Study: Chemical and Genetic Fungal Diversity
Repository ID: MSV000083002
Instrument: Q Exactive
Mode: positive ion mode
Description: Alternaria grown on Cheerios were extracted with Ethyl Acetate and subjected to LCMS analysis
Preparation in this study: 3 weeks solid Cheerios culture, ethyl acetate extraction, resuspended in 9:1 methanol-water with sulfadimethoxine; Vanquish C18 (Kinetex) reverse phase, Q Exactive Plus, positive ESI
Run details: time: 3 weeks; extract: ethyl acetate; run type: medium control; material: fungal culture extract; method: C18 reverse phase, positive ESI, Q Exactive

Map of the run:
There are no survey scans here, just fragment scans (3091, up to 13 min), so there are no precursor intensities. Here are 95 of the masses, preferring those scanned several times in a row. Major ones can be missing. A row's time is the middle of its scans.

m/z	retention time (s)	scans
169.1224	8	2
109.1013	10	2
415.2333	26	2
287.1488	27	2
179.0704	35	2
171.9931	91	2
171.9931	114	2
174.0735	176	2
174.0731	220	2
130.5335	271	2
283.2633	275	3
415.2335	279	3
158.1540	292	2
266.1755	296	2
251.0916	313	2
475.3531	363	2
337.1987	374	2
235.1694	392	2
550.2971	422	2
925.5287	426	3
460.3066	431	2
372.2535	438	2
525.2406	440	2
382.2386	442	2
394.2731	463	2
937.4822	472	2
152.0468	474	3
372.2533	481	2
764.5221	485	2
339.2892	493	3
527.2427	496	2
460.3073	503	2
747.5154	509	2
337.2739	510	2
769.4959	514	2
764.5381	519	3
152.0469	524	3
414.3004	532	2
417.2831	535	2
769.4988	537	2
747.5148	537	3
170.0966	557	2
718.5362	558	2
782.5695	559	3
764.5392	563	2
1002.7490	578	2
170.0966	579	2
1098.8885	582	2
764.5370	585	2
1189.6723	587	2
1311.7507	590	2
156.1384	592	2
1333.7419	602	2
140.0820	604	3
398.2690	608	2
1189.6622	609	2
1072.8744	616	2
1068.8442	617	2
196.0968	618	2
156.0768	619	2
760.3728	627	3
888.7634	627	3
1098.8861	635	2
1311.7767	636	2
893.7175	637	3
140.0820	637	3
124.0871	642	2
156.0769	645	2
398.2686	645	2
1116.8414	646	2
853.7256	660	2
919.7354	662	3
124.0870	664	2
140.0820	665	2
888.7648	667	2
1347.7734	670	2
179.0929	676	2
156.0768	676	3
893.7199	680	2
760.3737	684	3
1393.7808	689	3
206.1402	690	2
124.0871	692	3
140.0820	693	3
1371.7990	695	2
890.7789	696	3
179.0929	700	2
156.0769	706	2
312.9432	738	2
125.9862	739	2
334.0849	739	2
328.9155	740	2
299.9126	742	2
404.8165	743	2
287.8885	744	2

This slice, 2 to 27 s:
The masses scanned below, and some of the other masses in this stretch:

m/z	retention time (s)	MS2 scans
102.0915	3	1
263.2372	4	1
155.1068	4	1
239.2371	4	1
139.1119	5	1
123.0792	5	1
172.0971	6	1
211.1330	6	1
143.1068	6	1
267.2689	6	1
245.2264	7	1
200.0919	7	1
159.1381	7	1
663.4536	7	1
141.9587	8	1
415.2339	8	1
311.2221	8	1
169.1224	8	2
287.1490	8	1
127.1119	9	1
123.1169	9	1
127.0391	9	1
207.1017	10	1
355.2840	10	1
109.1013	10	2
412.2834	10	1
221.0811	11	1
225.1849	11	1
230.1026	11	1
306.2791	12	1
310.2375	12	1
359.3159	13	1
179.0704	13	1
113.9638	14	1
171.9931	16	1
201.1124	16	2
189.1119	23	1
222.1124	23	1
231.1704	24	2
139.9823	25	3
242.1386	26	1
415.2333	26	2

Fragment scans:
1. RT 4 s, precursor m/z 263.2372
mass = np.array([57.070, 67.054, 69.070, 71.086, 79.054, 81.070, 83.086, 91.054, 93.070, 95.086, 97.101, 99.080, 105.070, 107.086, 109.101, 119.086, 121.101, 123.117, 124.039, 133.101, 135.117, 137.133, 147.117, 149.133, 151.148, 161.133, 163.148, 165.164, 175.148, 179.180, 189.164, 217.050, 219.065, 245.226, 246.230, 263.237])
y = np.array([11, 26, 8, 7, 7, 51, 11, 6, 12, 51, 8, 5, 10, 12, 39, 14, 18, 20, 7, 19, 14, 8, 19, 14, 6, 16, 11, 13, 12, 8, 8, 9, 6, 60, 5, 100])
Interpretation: The ion is C18H31O+. Likely class: Fatty Acyls.
Peak assignments:
  57.070: C4H9+
  67.054: C5H7+
  69.070: C5H9+
  71.086: C5H11+
  79.054: C6H7+
  81.070: C6H9+
  83.086: C6H11+
  91.054: C7H7+
  93.070: C7H9+
  95.086: C7H11+
  97.101: C7H13+
  99.080: C6H11O+
  105.070: C8H9+
  107.086: C8H11+
  109.101: C8H13+
  119.086: C9H11+
  121.101: C9H13+
  123.117: C9H15+
  133.101: C10H13+
  135.117: C10H15+
  137.133: C10H17+
  147.117: C11H15+
  149.133: C11H17+
  151.148: C11H19+
  161.133: C12H17+
  163.148: C12H19+
  165.164: C12H21+
  175.148: C13H19+
  179.180: C13H23+
  189.164: C14H21+
  245.226: C18H29+
  263.237: C18H31O+ (precursor)

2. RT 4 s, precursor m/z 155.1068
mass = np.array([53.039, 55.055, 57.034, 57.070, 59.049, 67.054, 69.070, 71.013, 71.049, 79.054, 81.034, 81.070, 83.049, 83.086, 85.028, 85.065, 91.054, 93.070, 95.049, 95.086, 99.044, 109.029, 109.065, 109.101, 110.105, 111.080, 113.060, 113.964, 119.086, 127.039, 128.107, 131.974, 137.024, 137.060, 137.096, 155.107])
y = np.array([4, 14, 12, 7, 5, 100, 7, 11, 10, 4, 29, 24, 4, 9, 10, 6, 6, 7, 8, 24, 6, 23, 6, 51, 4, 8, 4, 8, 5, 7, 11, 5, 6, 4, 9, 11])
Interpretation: Likely formula C9H14O2 ([M+H]+, ion C9H15O2+).
Peak assignments:
  55.055: C4H7+
  57.034: C3H5O+
  57.070: C4H9+
  59.049: C3H7O+
  67.054: C5H7+
  69.070: C5H9+
  71.013: C3H3O2+
  71.049: C4H7O+
  81.034: C5H5O+
  81.070: C6H9+
  83.049: C5H7O+
  83.086: C6H11+
  85.028: C4H5O2+
  85.065: C5H9O+
  91.054: C7H7+
  93.070: C7H9+
  95.049: C6H7O+
  95.086: C7H11+
  99.044: C5H7O2+
  109.065: C7H9O+
  109.101: C8H13+
  111.080: C7H11O+
  119.086: C9H11+
  137.096: C9H13O+
  155.107: C9H15O2+ (precursor)

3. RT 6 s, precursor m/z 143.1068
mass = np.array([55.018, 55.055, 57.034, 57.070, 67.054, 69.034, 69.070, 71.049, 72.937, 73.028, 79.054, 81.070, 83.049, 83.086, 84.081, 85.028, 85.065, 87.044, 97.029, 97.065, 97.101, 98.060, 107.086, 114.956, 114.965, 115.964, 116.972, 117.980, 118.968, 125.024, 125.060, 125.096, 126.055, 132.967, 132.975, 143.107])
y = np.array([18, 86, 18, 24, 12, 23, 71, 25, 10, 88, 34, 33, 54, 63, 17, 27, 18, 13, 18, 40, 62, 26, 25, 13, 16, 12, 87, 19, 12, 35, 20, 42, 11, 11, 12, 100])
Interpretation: Precursor loses H2O to 125.096, CH2O2 to 97.101, C2H6O to 97.065, C2H4O2 to 83.086. Low-mass fragments fit 125.096 C8H13O+, 98.060 C5H8NO+, 97.101 C7H13+, 97.065 C6H9O+, 87.044 C4H7O2+, 85.065 C5H9O+, 85.028 C4H5O2+, 84.081 C5H10N+, 83.086 C6H11+, 83.049 C5H7O+, 81.070 C6H9+, 73.028 C3H5O2+, 71.049 C4H7O+, 69.070 C5H9+, 69.034 C4H5O+, 67.054 C5H7+, 57.070 C4H9+, 57.034 C3H5O+, 55.055 C4H7+, 55.018 C3H3O+. No confident formula. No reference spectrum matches.

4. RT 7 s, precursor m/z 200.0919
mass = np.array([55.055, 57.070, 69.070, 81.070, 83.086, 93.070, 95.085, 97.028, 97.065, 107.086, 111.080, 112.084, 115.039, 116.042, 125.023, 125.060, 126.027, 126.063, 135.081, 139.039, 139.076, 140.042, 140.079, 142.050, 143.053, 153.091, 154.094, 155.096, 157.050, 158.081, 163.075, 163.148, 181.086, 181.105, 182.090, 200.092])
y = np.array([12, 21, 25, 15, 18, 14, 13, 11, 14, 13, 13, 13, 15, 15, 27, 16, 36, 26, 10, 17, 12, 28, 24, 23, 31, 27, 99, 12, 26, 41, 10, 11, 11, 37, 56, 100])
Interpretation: The ion is C9H14NO4+. Possibly formed in the source.

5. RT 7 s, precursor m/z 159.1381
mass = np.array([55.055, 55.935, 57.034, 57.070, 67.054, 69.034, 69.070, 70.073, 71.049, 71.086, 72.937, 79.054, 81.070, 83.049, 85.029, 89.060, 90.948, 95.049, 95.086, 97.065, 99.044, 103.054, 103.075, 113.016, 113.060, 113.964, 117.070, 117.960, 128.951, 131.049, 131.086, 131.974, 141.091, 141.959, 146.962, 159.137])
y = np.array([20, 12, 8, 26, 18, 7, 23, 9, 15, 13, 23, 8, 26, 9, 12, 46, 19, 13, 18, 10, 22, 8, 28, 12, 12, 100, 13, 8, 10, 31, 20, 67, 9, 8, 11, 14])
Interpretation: Likely formula C9H18O2 ([M+H]+, ion C9H19O2+).

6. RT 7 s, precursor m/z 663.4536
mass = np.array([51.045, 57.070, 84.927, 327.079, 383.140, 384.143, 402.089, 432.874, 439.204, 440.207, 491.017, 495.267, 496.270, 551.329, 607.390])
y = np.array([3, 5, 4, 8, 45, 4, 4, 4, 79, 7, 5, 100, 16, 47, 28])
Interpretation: Likely Tris(2,4-di-tert-butylphenyl)phosphate, CC(C)(C)c1ccc(OP(=O)(Oc2ccc(C(C)(C)C)cc2C(C)(C)C)Oc2ccc(C(C)(C)C)cc2C(C)(C)C)c(C(C)(C)C)c1 or a close isomer (C42H63O4P, [M+H]+).
Ranked candidates for C42H63O4P [M+H]+:
  Tris(2,4-di-tert-butylphenyl)phosphate, CC(C)(C)c1ccc(OP(=O)(Oc2ccc(C(C)(C)C)cc2C(C)(C)C)Oc2ccc(C(C)(C)C)cc2C(C)(C)C)c(C(C)(C)C)c1, p=41%
  other, p=59%
Peak assignments:
  57.070: C4H9+
  327.079: C18H16O4P+
  383.140: C22H24O4P+
  439.204: C26H32O4P+
  495.267: C30H40O4P+
  551.329: C34H48O4P+
  607.390: C38H56O4P+

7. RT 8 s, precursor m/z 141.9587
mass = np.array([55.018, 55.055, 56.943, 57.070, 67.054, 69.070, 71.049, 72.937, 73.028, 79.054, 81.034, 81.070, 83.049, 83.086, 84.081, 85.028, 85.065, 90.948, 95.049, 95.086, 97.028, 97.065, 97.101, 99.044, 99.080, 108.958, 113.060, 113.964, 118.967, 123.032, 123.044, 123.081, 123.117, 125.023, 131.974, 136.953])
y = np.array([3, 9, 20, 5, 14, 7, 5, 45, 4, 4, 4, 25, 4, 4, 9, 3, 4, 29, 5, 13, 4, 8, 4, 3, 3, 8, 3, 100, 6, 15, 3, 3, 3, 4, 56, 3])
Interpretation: Likely inorganic or metal-containing ion.

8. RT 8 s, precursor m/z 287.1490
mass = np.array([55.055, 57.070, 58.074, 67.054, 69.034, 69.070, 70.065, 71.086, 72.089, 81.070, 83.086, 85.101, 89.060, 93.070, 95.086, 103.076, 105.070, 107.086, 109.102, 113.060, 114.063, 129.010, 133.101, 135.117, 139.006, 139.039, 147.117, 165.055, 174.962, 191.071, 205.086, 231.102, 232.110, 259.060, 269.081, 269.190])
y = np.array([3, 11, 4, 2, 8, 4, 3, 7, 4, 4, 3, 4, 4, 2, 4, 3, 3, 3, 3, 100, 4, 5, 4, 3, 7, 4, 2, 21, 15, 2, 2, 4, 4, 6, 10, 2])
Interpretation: [M+H]+ of C14H22O6; best candidate, uncertain: C=C(C)C(=O)OCCOCCOCCOC(=O)C(=C)C.
Ranked candidates for C14H22O6 [M+H]+:
  C=C(C)C(=O)OCCOCCOCCOC(=O)C(=C)C, p=56%
  other, p=44%
Peak assignments:
  57.070: C4H9+
  69.034: C4H5O+
  69.070: C5H9+
  71.086: C5H11+
  81.070: C6H9+
  89.060: C4H9O2+
  95.086: C7H11+
  113.060: C6H9O2+

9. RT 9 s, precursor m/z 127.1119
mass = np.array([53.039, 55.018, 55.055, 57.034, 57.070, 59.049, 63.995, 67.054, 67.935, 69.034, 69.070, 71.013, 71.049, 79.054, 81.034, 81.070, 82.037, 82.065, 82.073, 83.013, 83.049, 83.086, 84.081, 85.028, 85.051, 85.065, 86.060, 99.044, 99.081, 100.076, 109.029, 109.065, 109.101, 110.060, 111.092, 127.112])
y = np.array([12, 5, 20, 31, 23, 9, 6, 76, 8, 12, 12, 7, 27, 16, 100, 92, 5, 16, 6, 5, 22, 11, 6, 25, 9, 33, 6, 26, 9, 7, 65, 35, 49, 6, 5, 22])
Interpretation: Likely formula C8H14O ([M+H]+, ion C8H15O+).
Peak assignments:
  53.039: C4H5+
  55.018: C3H3O+
  55.055: C4H7+
  57.034: C3H5O+
  57.070: C4H9+
  59.049: C3H7O+
  67.054: C5H7+
  69.034: C4H5O+
  69.070: C5H9+
  71.049: C4H7O+
  79.054: C6H7+
  81.070: C6H9+
  83.049: C5H7O+
  83.086: C6H11+
  85.065: C5H9O+
  99.081: C6H11O+
  109.101: C8H13+
  127.112: C8H15O+ (precursor)

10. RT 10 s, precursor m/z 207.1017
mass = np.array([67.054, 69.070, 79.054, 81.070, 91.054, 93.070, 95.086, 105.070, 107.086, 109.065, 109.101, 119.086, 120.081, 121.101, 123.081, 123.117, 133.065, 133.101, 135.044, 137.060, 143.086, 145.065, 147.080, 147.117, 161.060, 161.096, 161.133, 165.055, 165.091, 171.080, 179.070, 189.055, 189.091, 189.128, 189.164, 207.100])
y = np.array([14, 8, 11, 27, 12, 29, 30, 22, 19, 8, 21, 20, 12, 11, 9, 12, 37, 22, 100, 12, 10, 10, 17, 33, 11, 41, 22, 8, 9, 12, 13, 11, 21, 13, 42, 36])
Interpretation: Precursor loses H2O to 189.091, CH2O2 to 161.096, C2H4O2 to 147.080, C2H2O3 to 133.101. Low-mass fragments fit 147.117 C11H15+, 143.086 C11H11+, 137.060 C8H9O2+, 133.101 C10H13+, 123.081 C8H11O+, 121.101 C9H13+, 119.086 C9H11+, 109.101 C8H13+, 109.065 C7H9O+, 107.086 C8H11+, 105.070 C8H9+, 95.086 C7H11+, 93.070 C7H9+, 91.054 C7H7+, 81.070 C6H9+, 79.054 C6H7+, 69.070 C5H9+, 67.054 C5H7+. No confident formula. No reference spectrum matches.

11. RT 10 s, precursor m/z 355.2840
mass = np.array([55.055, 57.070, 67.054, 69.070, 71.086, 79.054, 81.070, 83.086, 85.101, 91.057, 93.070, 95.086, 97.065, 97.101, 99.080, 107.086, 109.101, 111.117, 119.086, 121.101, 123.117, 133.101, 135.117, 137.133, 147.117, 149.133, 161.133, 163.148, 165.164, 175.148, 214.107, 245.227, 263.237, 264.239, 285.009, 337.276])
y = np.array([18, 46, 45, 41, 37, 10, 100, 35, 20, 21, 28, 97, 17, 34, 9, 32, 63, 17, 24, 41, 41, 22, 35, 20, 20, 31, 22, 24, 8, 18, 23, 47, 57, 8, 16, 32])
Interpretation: Likely formula C21H38O4 ([M+H]+, ion C21H39O4+).
Peak assignments:
  55.055: C4H7+
  57.070: C4H9+
  67.054: C5H7+
  69.070: C5H9+
  71.086: C5H11+
  79.054: C6H7+
  81.070: C6H9+
  83.086: C6H11+
  85.101: C6H13+
  93.070: C7H9+
  95.086: C7H11+
  97.065: C6H9O+
  97.101: C7H13+
  99.080: C6H11O+
  107.086: C8H11+
  109.101: C8H13+
  111.117: C8H15+
  119.086: C9H11+
  121.101: C9H13+
  123.117: C9H15+
  133.101: C10H13+
  135.117: C10H15+
  137.133: C10H17+
  147.117: C11H15+
  149.133: C11H17+
  161.133: C12H17+
  163.148: C12H19+
  165.164: C12H21+
  175.148: C13H19+
  245.227: C18H29+
  263.237: C18H31O+

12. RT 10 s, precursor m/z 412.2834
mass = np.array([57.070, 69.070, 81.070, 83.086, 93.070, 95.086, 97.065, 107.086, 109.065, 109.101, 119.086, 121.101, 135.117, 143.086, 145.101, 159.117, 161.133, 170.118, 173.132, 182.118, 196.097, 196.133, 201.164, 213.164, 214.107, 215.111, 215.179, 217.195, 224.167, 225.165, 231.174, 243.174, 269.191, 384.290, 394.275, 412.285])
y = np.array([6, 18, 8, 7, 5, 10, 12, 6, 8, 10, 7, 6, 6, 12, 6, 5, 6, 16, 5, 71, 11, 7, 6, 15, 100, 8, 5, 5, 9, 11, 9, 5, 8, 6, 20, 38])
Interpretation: The ion is C26H38NO3+. Likely class: Prenol lipids.
Peak assignments:
  57.070: C4H9+
  69.070: C5H9+
  81.070: C6H9+
  83.086: C6H11+
  93.070: C7H9+
  95.086: C7H11+
  97.065: C6H9O+
  107.086: C8H11+
  109.065: C7H9O+
  109.101: C8H13+
  119.086: C9H11+
  121.101: C9H13+
  135.117: C10H15+
  143.086: C11H11+
  145.101: C11H13+
  159.117: C12H15+
  161.133: C12H17+
  170.118: C9H16NO2+
  173.132: C13H17+
  182.118: C10H16NO2+
  196.097: C10H14NO3+
  196.133: C11H18NO2+
  201.164: C15H21+
  213.164: C16H21+
  215.179: C16H23+
  217.195: C16H25+
  225.165: C17H21+
  231.174: C16H23O+
  243.174: C17H23O+
  269.191: C19H25O+
  384.290: C25H38NO2+
  394.275: C26H36NO2+
  412.285: C26H38NO3+ (precursor)

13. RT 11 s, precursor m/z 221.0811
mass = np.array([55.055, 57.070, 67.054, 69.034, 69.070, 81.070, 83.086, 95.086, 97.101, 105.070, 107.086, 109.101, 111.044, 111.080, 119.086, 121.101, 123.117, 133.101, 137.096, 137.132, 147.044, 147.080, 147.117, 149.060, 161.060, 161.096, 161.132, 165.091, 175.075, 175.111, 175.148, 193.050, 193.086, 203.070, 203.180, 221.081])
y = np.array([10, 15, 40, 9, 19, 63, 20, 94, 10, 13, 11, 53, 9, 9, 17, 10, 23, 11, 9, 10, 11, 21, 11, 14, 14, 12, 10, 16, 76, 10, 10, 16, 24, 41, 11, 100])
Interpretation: The ion is C12H13O4+. Possibly formed in the source.
Peak assignments:
  55.055: C4H7+
  57.070: C4H9+
  67.054: C5H7+
  69.034: C4H5O+
  69.070: C5H9+
  81.070: C6H9+
  105.070: C8H9+
  107.086: C8H11+
  111.044: C6H7O2+
  119.086: C9H11+
  121.101: C9H13+
  133.101: C10H13+
  137.096: C9H13O+
  147.044: C9H7O2+
  147.080: C10H11O+
  149.060: C9H9O2+
  161.060: C10H9O2+
  165.091: C10H13O2+
  175.075: C11H11O2+
  193.050: C10H9O4+
  193.086: C11H13O3+
  203.070: C12H11O3+
  221.081: C12H13O4+ (precursor)

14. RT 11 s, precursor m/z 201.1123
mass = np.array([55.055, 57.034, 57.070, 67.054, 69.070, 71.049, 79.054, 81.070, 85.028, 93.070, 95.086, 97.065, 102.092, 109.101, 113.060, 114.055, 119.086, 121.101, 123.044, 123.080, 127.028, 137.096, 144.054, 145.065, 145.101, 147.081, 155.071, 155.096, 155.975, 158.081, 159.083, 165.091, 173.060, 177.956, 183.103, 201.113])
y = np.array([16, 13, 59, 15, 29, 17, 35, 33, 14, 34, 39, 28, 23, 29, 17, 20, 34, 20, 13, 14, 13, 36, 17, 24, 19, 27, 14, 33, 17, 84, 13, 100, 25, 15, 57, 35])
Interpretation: Likely formula C10H16O4 ([M+H]+, ion C10H17O4+).
Peak assignments:
  55.055: C4H7+
  57.034: C3H5O+
  57.070: C4H9+
  67.054: C5H7+
  69.070: C5H9+
  71.049: C4H7O+
  79.054: C6H7+
  81.070: C6H9+
  85.028: C4H5O2+
  93.070: C7H9+
  95.086: C7H11+
  97.065: C6H9O+
  109.101: C8H13+
  113.060: C6H9O2+
  119.086: C9H11+
  121.101: C9H13+
  123.044: C7H7O2+
  123.080: C8H11O+
  137.096: C9H13O+
  147.081: C10H11O+
  155.071: C8H11O3+
  165.091: C10H13O2+
  201.113: C10H17O4+ (precursor)

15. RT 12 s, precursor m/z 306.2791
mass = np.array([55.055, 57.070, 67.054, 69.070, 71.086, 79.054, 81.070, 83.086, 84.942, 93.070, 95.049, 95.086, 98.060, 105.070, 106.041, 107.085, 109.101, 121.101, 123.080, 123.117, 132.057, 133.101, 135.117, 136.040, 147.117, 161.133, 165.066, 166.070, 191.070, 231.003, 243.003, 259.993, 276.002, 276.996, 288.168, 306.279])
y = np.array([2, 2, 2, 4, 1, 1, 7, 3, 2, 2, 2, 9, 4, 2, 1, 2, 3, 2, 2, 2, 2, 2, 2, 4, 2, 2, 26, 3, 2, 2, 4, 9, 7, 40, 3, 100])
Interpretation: Ion formula probably C20H36NO+.

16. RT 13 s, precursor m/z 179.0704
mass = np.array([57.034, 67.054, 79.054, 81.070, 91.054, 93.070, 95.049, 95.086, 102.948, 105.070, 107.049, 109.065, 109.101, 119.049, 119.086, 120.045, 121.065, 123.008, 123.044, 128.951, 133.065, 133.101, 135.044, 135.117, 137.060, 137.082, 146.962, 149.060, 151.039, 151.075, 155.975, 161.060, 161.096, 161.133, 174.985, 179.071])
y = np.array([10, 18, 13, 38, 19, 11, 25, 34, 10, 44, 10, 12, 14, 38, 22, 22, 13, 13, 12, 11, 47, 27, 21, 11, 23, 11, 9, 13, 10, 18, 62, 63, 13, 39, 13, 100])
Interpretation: Likely formula C10H10O3 ([M+H]+, ion C10H11O3+).
Peak assignments:
  57.034: C3H5O+
  67.054: C5H7+
  79.054: C6H7+
  81.070: C6H9+
  91.054: C7H7+
  93.070: C7H9+
  95.049: C6H7O+
  95.086: C7H11+
  105.070: C8H9+
  107.049: C7H7O+
  109.065: C7H9O+
  119.049: C8H7O+
  121.065: C8H9O+
  123.044: C7H7O2+
  133.065: C9H9O+
  135.044: C8H7O2+
  137.060: C8H9O2+
  149.060: C9H9O2+
  151.039: C8H7O3+
  151.075: C9H11O2+
  161.060: C10H9O2+
  179.071: C10H11O3+ (precursor)

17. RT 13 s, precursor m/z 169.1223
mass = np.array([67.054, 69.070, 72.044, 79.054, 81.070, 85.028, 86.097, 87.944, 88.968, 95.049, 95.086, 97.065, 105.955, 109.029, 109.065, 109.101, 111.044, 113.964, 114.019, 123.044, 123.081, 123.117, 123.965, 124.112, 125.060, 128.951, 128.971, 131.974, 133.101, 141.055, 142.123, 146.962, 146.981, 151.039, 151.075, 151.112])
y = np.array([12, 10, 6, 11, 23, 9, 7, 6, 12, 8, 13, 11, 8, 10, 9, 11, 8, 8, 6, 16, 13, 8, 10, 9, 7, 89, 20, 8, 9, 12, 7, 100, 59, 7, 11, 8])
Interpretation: Likely formula C10H16O2 ([M+H]+, ion C10H17O2+). Much of the strong signal is not assigned to this ion.

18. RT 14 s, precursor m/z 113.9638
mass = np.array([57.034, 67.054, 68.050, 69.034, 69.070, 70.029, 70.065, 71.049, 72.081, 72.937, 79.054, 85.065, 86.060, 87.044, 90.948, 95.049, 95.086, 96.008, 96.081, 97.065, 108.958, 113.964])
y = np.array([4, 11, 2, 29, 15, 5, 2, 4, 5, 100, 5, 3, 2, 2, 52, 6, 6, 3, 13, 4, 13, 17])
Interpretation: Probably not a sample metabolite as such: iron adduct ion, FeC2H4NO+. This scan alone may not settle the call.

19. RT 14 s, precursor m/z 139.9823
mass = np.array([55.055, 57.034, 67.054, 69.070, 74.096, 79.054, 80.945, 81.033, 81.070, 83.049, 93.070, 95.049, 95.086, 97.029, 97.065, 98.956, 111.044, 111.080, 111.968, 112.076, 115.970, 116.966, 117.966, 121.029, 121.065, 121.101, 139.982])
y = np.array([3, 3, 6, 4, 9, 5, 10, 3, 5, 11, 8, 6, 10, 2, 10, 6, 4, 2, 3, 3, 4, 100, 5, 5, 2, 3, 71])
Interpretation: No confident formula. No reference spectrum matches.

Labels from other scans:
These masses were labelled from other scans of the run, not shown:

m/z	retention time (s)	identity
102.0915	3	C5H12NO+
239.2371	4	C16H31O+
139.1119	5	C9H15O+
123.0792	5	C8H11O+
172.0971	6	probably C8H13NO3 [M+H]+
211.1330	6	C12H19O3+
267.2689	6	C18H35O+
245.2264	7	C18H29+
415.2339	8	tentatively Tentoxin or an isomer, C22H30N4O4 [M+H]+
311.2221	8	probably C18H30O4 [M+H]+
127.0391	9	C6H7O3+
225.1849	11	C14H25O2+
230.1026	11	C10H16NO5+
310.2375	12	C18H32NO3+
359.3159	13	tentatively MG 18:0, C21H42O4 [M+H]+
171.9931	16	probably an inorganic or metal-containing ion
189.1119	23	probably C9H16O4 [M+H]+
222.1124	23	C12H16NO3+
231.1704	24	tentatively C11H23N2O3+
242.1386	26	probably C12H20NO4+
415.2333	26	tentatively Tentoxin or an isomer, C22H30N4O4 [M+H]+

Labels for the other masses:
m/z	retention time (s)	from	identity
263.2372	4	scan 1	C18H31O+
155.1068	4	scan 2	probably C9H14O2 [M+H]+
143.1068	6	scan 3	not assigned
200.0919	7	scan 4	probably C9H14NO4+
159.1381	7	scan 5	probably C9H18O2 [M+H]+
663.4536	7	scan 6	likely Tris(2,4-di-tert-butylphenyl)phosphate or an isomer, C42H63O4P [M+H]+, usually a lab contaminant
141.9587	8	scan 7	probably an inorganic or metal-containing ion
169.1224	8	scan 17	probably C10H16O2 [M+H]+ (the spectrum may be mixed)
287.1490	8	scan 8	tentatively C=C(C)C(=O)OCCOCCOCCOC(=O)C(=C)C, C14H22O6 [M+H]+, usually a lab contaminant
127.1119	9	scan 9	probably C8H14O [M+H]+
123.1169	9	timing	probably [M+H-2H2O]+ of the molecule that gives 159.1381 (C9H18O2)
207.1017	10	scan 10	not assigned
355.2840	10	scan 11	probably C21H38O4 [M+H]+
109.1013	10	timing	probably [M+H-H2O]+ of the molecule that gives 127.1119 (C8H14O)
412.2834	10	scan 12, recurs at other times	C26H38NO3+ (perhaps background, or a peak's tail)
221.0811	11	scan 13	C12H13O4+
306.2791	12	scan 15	tentatively C20H36NO+
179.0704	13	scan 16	probably C10H10O3 [M+H]+
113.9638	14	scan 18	probably an iron adduct ion
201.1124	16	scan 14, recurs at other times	probably C10H16O4 [M+H]+ (perhaps background, or a peak's tail)
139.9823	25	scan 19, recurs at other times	not assigned (perhaps background, or a peak's tail)

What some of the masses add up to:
- At 7 s, 2 masses probably come from one molecule, C9H18O2: 159.1381 [M+H]+ and 123.1169 [M+H-2H2O]+.
- At 9 s, 2 masses probably come from one molecule, C8H14O: 127.1119 [M+H]+ and 109.1013 [M+H-H2O]+.